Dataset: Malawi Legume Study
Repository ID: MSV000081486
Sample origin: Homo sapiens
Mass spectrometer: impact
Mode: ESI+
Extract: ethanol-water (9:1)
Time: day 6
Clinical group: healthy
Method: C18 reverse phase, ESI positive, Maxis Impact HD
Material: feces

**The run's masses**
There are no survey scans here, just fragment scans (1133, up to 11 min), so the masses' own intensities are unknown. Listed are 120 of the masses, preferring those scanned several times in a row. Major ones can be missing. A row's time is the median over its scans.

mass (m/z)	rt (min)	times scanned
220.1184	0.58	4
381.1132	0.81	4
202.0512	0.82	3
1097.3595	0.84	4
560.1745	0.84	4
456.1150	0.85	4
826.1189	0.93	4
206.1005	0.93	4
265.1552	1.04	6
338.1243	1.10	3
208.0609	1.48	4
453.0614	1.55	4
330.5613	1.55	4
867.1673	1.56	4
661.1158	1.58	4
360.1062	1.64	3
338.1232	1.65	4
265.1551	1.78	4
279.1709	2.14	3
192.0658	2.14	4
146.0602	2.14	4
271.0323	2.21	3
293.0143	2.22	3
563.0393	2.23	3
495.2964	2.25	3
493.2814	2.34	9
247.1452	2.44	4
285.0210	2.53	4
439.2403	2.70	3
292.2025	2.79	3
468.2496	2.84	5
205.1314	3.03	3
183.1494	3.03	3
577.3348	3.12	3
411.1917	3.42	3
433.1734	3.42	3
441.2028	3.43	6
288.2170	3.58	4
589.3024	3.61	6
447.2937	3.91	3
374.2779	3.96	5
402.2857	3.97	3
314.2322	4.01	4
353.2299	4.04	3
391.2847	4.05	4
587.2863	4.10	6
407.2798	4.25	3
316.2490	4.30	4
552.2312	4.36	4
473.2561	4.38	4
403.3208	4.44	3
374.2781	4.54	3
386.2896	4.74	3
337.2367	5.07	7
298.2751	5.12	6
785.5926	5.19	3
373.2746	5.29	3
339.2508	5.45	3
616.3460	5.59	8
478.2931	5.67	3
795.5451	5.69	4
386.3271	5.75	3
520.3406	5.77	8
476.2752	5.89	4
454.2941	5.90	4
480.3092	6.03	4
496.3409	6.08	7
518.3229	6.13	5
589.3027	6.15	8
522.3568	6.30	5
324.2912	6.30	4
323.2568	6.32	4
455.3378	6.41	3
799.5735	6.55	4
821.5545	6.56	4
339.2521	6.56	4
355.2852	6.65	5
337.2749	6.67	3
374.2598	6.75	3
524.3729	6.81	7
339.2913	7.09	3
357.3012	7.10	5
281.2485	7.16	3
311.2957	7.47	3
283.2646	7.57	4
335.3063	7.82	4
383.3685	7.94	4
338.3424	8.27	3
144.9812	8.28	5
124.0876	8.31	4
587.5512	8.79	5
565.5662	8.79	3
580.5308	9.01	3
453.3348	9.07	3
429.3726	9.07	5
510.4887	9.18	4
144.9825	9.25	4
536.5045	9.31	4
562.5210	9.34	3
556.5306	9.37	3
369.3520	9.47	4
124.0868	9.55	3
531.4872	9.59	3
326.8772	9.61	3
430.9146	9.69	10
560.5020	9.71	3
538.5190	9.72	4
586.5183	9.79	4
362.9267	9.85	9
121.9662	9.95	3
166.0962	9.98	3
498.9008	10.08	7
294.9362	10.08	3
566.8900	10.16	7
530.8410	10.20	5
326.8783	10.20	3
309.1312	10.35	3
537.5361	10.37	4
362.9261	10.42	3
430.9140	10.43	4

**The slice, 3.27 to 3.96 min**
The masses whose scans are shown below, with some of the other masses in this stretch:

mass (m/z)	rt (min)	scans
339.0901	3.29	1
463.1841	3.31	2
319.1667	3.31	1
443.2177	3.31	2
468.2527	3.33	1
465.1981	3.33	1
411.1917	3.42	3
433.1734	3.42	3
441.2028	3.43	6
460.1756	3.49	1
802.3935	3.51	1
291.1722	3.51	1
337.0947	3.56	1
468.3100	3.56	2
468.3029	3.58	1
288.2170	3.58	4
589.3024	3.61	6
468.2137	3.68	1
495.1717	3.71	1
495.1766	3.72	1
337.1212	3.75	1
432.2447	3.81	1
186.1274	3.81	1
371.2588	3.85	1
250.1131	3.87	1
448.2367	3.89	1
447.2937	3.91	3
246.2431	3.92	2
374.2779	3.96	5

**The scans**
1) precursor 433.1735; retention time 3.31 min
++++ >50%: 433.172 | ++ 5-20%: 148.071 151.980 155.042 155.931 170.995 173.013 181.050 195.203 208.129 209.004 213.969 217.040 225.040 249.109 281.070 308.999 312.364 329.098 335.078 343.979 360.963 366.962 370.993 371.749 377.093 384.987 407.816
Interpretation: The ion is C23H26N2NaO5+. Another ion of the same compound would help confirm this.

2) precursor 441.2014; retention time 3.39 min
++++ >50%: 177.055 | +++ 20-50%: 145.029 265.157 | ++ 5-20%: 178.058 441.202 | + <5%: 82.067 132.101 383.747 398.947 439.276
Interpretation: [M+H]+ of C24H28N2O6; probably Diferuloyl putrescine, COc1cc(C=CC(=O)NCCCCNC(=O)C=Cc2ccc(O)c(OC)c2)ccc1O or a near isomer. Likely class: Cinnamic acids and derivatives.
Ranked candidates for C24H28N2O6 [M+H]+: Diferuloyl putrescine, COc1cc(C=CC(=O)NCCCCNC(=O)C=Cc2ccc(O)c(OC)c2)ccc1O 0.45; COc1ccc(C=CC(=O)NCCCCNC(=O)C=Cc2ccc(OC)c(O)c2)cc1O 0.13; COc1cc(C=CC(=O)NCCCCNC(=O)C=Cc2cccc(O)c2OC)ccc1O 0.04; none of these 0.38
Fragment ions: m/z 82.067 C5H8N+; m/z 132.101 C6H14NO2+; m/z 145.029 C9H5O2+; m/z 177.055 C10H9O3+; m/z 265.157 C19H21O+; m/z 441.202 C24H29N2O6+ precursor

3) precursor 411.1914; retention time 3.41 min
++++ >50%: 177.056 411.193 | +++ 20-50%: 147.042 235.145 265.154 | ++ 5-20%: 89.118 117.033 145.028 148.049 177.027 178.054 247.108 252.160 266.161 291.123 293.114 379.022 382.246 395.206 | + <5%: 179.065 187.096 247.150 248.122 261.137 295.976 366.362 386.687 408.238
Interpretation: Ion C23H27N2O5+, likely [M+H]+ of C23H26N2O5; structure open. Likely class: Cinnamic acids and derivatives.
Ranked candidates for C23H26N2O5 [M+H]+: COc1cc(C=CC(=O)NCCCCNC(=O)C=Cc2ccc(O)cc2)ccc1O 0.39; Coumaroyl feruloylputrescine, COc1cc(C=CC(=O)N(CCCCN)C(=O)C=Cc2ccc(O)cc2)ccc1O 0.05; none of these 0.56
Fragment ions: m/z 117.033 C8H5O+; m/z 145.028 C9H5O2+; m/z 177.056 C10H9O3+; m/z 187.096 C9H15O4+; m/z 235.145 C13H19N2O2+; m/z 247.108 C13H15N2O3+; m/z 247.150 C19H19+; m/z 252.160 C14H22NO3+; m/z 261.137 C18H17N2+; m/z 265.154 C14H21N2O3+; m/z 291.123 C16H19O5+; m/z 293.114 C14H17N2O5+; m/z 411.193 C23H27N2O5+ precursor

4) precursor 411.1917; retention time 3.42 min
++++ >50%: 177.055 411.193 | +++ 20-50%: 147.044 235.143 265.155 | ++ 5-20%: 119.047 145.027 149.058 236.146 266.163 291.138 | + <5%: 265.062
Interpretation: Likely COc1cc(C=CC(=O)NCCCCNC(=O)C=Cc2ccc(O)cc2)ccc1O (C23H26N2O5, [M+H]+). Likely class: Cinnamic acids and derivatives.
Ranked candidates for C23H26N2O5 [M+H]+: COc1cc(C=CC(=O)NCCCCNC(=O)C=Cc2ccc(O)cc2)ccc1O 0.70; Coumaroyl feruloylputrescine, COc1cc(C=CC(=O)N(CCCCN)C(=O)C=Cc2ccc(O)cc2)ccc1O 0.04; none of these 0.26
Fragment ions: m/z 147.044 C9H7O2+ coumaroyl acylium; m/z 177.055 C10H9O3+ feruloyl acylium; m/z 235.143 C13H19N2O2+; m/z 265.062 C15H9N2O3+; m/z 265.155 C14H21N2O3+; m/z 291.138 C20H19O2+; m/z 411.193 C23H27N2O5+ precursor

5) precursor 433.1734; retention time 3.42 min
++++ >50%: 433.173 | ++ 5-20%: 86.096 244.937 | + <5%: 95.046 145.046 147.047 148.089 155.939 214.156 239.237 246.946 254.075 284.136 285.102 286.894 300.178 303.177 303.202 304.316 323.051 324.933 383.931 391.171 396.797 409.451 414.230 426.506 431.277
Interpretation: Appears at about the same time as scan 4, and together they fit one molecule, C23H26N2O5, as [M+H]+ there and [M+Na]+ here. So this ion is probably C23H26N2NaO5+.

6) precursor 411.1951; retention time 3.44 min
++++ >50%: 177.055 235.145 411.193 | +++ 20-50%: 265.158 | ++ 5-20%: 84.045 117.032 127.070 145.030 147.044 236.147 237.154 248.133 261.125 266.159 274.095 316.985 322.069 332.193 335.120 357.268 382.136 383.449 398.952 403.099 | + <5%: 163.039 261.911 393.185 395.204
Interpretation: Ion C23H27N2O5+, likely [M+H]+ of C23H26N2O5; structure open. This scan alone may not settle the call.
Ranked candidates for C23H26N2O5 [M+H]+: COc1cc(C=CC(=O)NCCCCNC(=O)C=Cc2ccc(O)cc2)ccc1O 0.32; Coumaroyl feruloylputrescine, COc1cc(C=CC(=O)N(CCCCN)C(=O)C=Cc2ccc(O)cc2)ccc1O 0.03; none of these 0.65
Fragment ions: m/z 84.045 C4H6NO+; m/z 147.044 C9H7O2+; m/z 163.039 C9H7O3+; m/z 177.055 C10H9O3+; m/z 235.145 C13H19N2O2+; m/z 261.125 C14H17N2O3+; m/z 265.158 C19H21O+; m/z 411.193 C23H27N2O5+ precursor

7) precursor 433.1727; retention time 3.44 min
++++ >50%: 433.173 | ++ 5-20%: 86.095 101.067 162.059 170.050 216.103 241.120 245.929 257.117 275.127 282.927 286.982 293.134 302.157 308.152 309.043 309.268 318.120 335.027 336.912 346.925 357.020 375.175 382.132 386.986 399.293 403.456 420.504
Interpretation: Comes out with scan 4, and the two masses fit one molecule, C23H26N2O5, as [M+H]+ there and [M+Na]+ here. The ion is then C23H26N2NaO5+.

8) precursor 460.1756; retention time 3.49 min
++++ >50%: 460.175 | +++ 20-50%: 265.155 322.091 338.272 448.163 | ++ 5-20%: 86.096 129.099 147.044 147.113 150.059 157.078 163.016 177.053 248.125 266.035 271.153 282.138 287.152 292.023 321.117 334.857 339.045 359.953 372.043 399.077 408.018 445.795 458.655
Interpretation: Best ion formula, uncertain: C27H26NO6+. This scan alone may not settle the call. Some main peaks are unassigned, so the spectrum may be mixed.

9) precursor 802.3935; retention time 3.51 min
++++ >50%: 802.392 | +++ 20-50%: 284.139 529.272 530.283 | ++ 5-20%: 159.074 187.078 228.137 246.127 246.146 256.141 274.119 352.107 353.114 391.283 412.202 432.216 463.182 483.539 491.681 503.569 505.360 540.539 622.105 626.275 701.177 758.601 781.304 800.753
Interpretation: Ion C40H52N9O9+, likely [M+H]+ of C40H51N9O9; structure open. This scan alone may not settle the call.
Ranked candidates for C40H51N9O9 [M+H]+: CC(C)C(NC(=O)C(CCC(N)=O)NC(=O)C(Cc1c[nH]c2ccccc12)NC(=O)C1CCCN1C(=O)C(Cc1c[nH]c2ccccc12)NC(=O)C(N)CO)C(=O)O (in silico) 0.14; none of these 0.86
Fragment ions: m/z 274.119 C14H16N3O3+; m/z 802.392 C40H52N9O9+ precursor

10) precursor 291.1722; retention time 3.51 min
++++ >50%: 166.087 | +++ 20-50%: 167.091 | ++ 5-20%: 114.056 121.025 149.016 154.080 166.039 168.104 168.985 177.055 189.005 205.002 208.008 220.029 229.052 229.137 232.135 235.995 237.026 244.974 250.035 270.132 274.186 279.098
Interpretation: Ion C16H23N2O3+, likely [M+H]+ of C16H22N2O3; structure open. This scan alone may not settle the call.
Fragment ions: m/z 114.056 C5H8NO2+; m/z 166.087 C9H12NO2+; m/z 177.055 C10H9O3+; m/z 232.135 C14H18NO2+ (C2H5NO lost)

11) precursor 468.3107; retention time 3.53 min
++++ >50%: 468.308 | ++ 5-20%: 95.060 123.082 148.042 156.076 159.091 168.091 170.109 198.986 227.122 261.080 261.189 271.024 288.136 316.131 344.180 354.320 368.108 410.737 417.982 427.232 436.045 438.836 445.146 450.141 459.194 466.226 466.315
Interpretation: Best ion formula, uncertain: C29H42NO4+. This scan alone may not settle the call.

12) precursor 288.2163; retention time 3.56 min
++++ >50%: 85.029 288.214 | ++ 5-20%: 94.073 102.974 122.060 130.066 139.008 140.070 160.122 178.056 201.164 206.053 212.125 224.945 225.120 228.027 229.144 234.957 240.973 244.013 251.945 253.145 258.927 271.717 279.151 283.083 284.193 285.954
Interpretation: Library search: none. Ranked ion formulas (unconfirmed): C15H30NO4+, score 0.19. Precursor loses C3H9N to 229.144. Fragments with one fitting formula: 85.029 C4H5O2+.

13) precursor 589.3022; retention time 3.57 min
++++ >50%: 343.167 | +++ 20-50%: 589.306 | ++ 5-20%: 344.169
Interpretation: Tentatively C=CC1=C(C)C(CC2=NC(=Cc3[nH]c(CC4NC(=O)C(C)=C4CC)c(C)c3CCC(=O)O)C(CCC(=O)O)=C2C)NC1=O (C33H40N4O6, [M+H]+).
Ranked candidates for C33H40N4O6 [M+H]+: C=CC1=C(C)C(CC2=NC(=Cc3[nH]c(CC4NC(=O)C(C)=C4CC)c(C)c3CCC(=O)O)C(CCC(=O)O)=C2C)NC1=O 0.52; none of these 0.48
Fragment ions: m/z 343.167 C19H23N2O4+; m/z 589.306 C33H41N4O6+ precursor

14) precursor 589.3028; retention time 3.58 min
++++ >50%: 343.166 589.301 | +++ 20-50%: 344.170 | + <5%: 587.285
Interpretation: Tentatively C=CC1=C(C)C(CC2=NC(=Cc3[nH]c(CC4NC(=O)C(C)=C4CC)c(C)c3CCC(=O)O)C(CCC(=O)O)=C2C)NC1=O (C33H40N4O6, [M+H]+). Likely class: Tetrapyrroles and derivatives.
Ranked candidates for C33H40N4O6 [M+H]+: C=CC1=C(C)C(CC2=NC(=Cc3[nH]c(CC4NC(=O)C(C)=C4CC)c(C)c3CCC(=O)O)C(CCC(=O)O)=C2C)NC1=O 0.59; none of these 0.41
Fragment ions: m/z 343.166 C19H23N2O4+; m/z 589.301 C33H41N4O6+ precursor

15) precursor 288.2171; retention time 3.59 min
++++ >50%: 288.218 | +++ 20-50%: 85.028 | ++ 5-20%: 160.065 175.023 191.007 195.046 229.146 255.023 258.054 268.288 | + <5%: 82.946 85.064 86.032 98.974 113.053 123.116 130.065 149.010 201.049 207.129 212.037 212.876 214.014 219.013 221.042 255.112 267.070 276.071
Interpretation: The ion is C15H30NO4+.

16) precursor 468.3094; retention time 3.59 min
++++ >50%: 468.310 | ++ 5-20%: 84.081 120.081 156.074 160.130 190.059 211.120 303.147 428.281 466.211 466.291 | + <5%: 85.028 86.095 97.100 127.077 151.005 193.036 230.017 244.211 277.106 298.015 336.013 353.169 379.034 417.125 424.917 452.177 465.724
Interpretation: Best ion formula, uncertain: C29H42NO4+. This scan alone may not settle the call.

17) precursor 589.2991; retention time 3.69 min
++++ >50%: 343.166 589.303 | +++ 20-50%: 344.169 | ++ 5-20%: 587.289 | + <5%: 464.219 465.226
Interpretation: Tentatively C=CC1=C(C)C(CC2=NC(=Cc3[nH]c(CC4NC(=O)C(C)=C4CC)c(C)c3CCC(=O)O)C(CCC(=O)O)=C2C)NC1=O (C33H40N4O6, [M+H]+). Likely class: Tetrapyrroles and derivatives.
Ranked candidates for C33H40N4O6 [M+H]+: C=CC1=C(C)C(CC2=NC(=Cc3[nH]c(CC4NC(=O)C(C)=C4CC)c(C)c3CCC(=O)O)C(CCC(=O)O)=C2C)NC1=O 0.59; none of these 0.41
Fragment ions: m/z 343.166 C19H23N2O4+; m/z 465.226 C28H33O6+; m/z 589.303 C33H41N4O6+ precursor

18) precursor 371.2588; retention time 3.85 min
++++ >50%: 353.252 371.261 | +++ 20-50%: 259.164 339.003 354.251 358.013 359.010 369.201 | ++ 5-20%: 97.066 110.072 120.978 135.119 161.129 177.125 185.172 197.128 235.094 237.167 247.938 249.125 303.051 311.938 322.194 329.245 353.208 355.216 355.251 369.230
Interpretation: Best ion formula, uncertain: C24H35O3+. Some main peaks are unassigned, so the spectrum may be mixed.

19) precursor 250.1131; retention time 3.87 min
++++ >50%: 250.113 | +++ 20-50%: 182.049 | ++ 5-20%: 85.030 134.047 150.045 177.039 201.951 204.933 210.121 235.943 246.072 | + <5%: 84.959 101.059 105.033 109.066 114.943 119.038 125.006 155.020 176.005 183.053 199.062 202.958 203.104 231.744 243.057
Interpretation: Tentatively N-(3-methylbut-2-enyl)-2-methylsulfanyl-7H-purin-6-amine, CSc1nc(NCC=C(C)C)c2[nH]cnc2n1 (C11H15N5S, [M+H]+). This scan alone may not settle the call.
Ranked candidates for C11H15N5S [M+H]+: N-(3-methylbut-2-enyl)-2-methylsulfanyl-7H-purin-6-amine, CSc1nc(NCC=C(C)C)c2[nH]cnc2n1 0.56; none of these 0.44
Fragment ions: m/z 134.047 C5H4N5+; m/z 182.049 C6H8N5S+ (C5H8 lost); m/z 250.113 C11H16N5S+ precursor

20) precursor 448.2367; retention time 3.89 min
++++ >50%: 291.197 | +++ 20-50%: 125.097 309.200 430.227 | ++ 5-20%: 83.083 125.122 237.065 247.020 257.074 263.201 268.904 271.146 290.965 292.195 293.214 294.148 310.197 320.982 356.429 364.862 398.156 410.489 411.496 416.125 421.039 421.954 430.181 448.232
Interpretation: Best ion formula, uncertain: C21H38NO7S+. This scan alone may not settle the call.

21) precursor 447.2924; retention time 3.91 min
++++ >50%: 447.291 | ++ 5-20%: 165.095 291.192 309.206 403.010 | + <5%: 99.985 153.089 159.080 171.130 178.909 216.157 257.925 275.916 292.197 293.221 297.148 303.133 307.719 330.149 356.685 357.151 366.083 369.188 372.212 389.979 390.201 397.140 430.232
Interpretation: Best ion formula, uncertain: C21H44NaO8+. Another ion of the same compound would help confirm this.

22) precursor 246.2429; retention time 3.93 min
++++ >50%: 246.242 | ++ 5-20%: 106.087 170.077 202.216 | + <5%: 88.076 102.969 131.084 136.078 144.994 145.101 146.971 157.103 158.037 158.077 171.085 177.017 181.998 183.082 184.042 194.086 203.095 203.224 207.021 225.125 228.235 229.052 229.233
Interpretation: Best ion formula, uncertain: C14H32NO2+.

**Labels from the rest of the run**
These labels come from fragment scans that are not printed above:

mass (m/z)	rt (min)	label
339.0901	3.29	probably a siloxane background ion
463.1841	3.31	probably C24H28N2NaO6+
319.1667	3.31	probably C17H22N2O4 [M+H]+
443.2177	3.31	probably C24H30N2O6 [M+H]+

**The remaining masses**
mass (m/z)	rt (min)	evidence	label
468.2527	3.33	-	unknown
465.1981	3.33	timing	probably [M+Na]+ of the molecule that gives 443.2177 (C24H30N2O6)
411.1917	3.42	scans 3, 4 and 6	likely COc1cc(C=CC(=O)NCCCCNC(=O)C=Cc2ccc(O)cc2)ccc1O, C23H26N2O5 [M+H]+
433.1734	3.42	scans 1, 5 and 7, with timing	probably [M+Na]+ of the molecule that gives 411.1917 (C23H26N2O5)
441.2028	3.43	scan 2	likely Diferuloyl putrescine or an isomer, C24H28N2O6 [M+H]+
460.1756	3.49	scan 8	tentatively C27H26NO6+ (the spectrum may be mixed)
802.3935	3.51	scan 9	probably C40H51N9O9 [M+H]+
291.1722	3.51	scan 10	probably C16H22N2O3 [M+H]+
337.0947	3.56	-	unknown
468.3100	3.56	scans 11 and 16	tentatively C29H42NO4+
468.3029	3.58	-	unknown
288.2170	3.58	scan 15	probably C15H30NO4+
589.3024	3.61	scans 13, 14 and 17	tentatively C=CC1=C(C)C(CC2=NC(=Cc3[nH]c(CC4NC(=O)C(C)=C4CC)c(C)c3CCC(=O)O)C(CCC(=O)O)=C2C)NC1=O, C33H40N4O6 [M+H]+
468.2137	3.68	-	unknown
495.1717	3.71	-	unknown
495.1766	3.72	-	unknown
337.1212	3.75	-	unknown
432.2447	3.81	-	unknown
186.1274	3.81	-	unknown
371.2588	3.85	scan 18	tentatively C24H35O3+ (the spectrum may be mixed)
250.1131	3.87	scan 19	tentatively N-(3-methylbut-2-enyl)-2-methylsulfanyl-7H-purin-6-amine, C11H15N5S [M+H]+
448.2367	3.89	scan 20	tentatively C21H38NO7S+
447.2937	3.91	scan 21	tentatively C21H44NaO8+
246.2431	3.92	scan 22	tentatively C14H32NO2+
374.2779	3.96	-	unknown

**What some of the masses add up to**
- At 3.31 min, 2 masses probably come from one molecule, C24H30N2O6: 443.2177 [M+H]+ and 465.1981 [M+Na]+.
- At 3.42 min, 2 masses probably come from one molecule, likely COc1cc(C=CC(=O)NCCCCNC(=O)C=Cc2ccc(O)cc2)ccc1O (C23H26N2O5): 411.1917 [M+H]+ and 433.1734 [M+Na]+.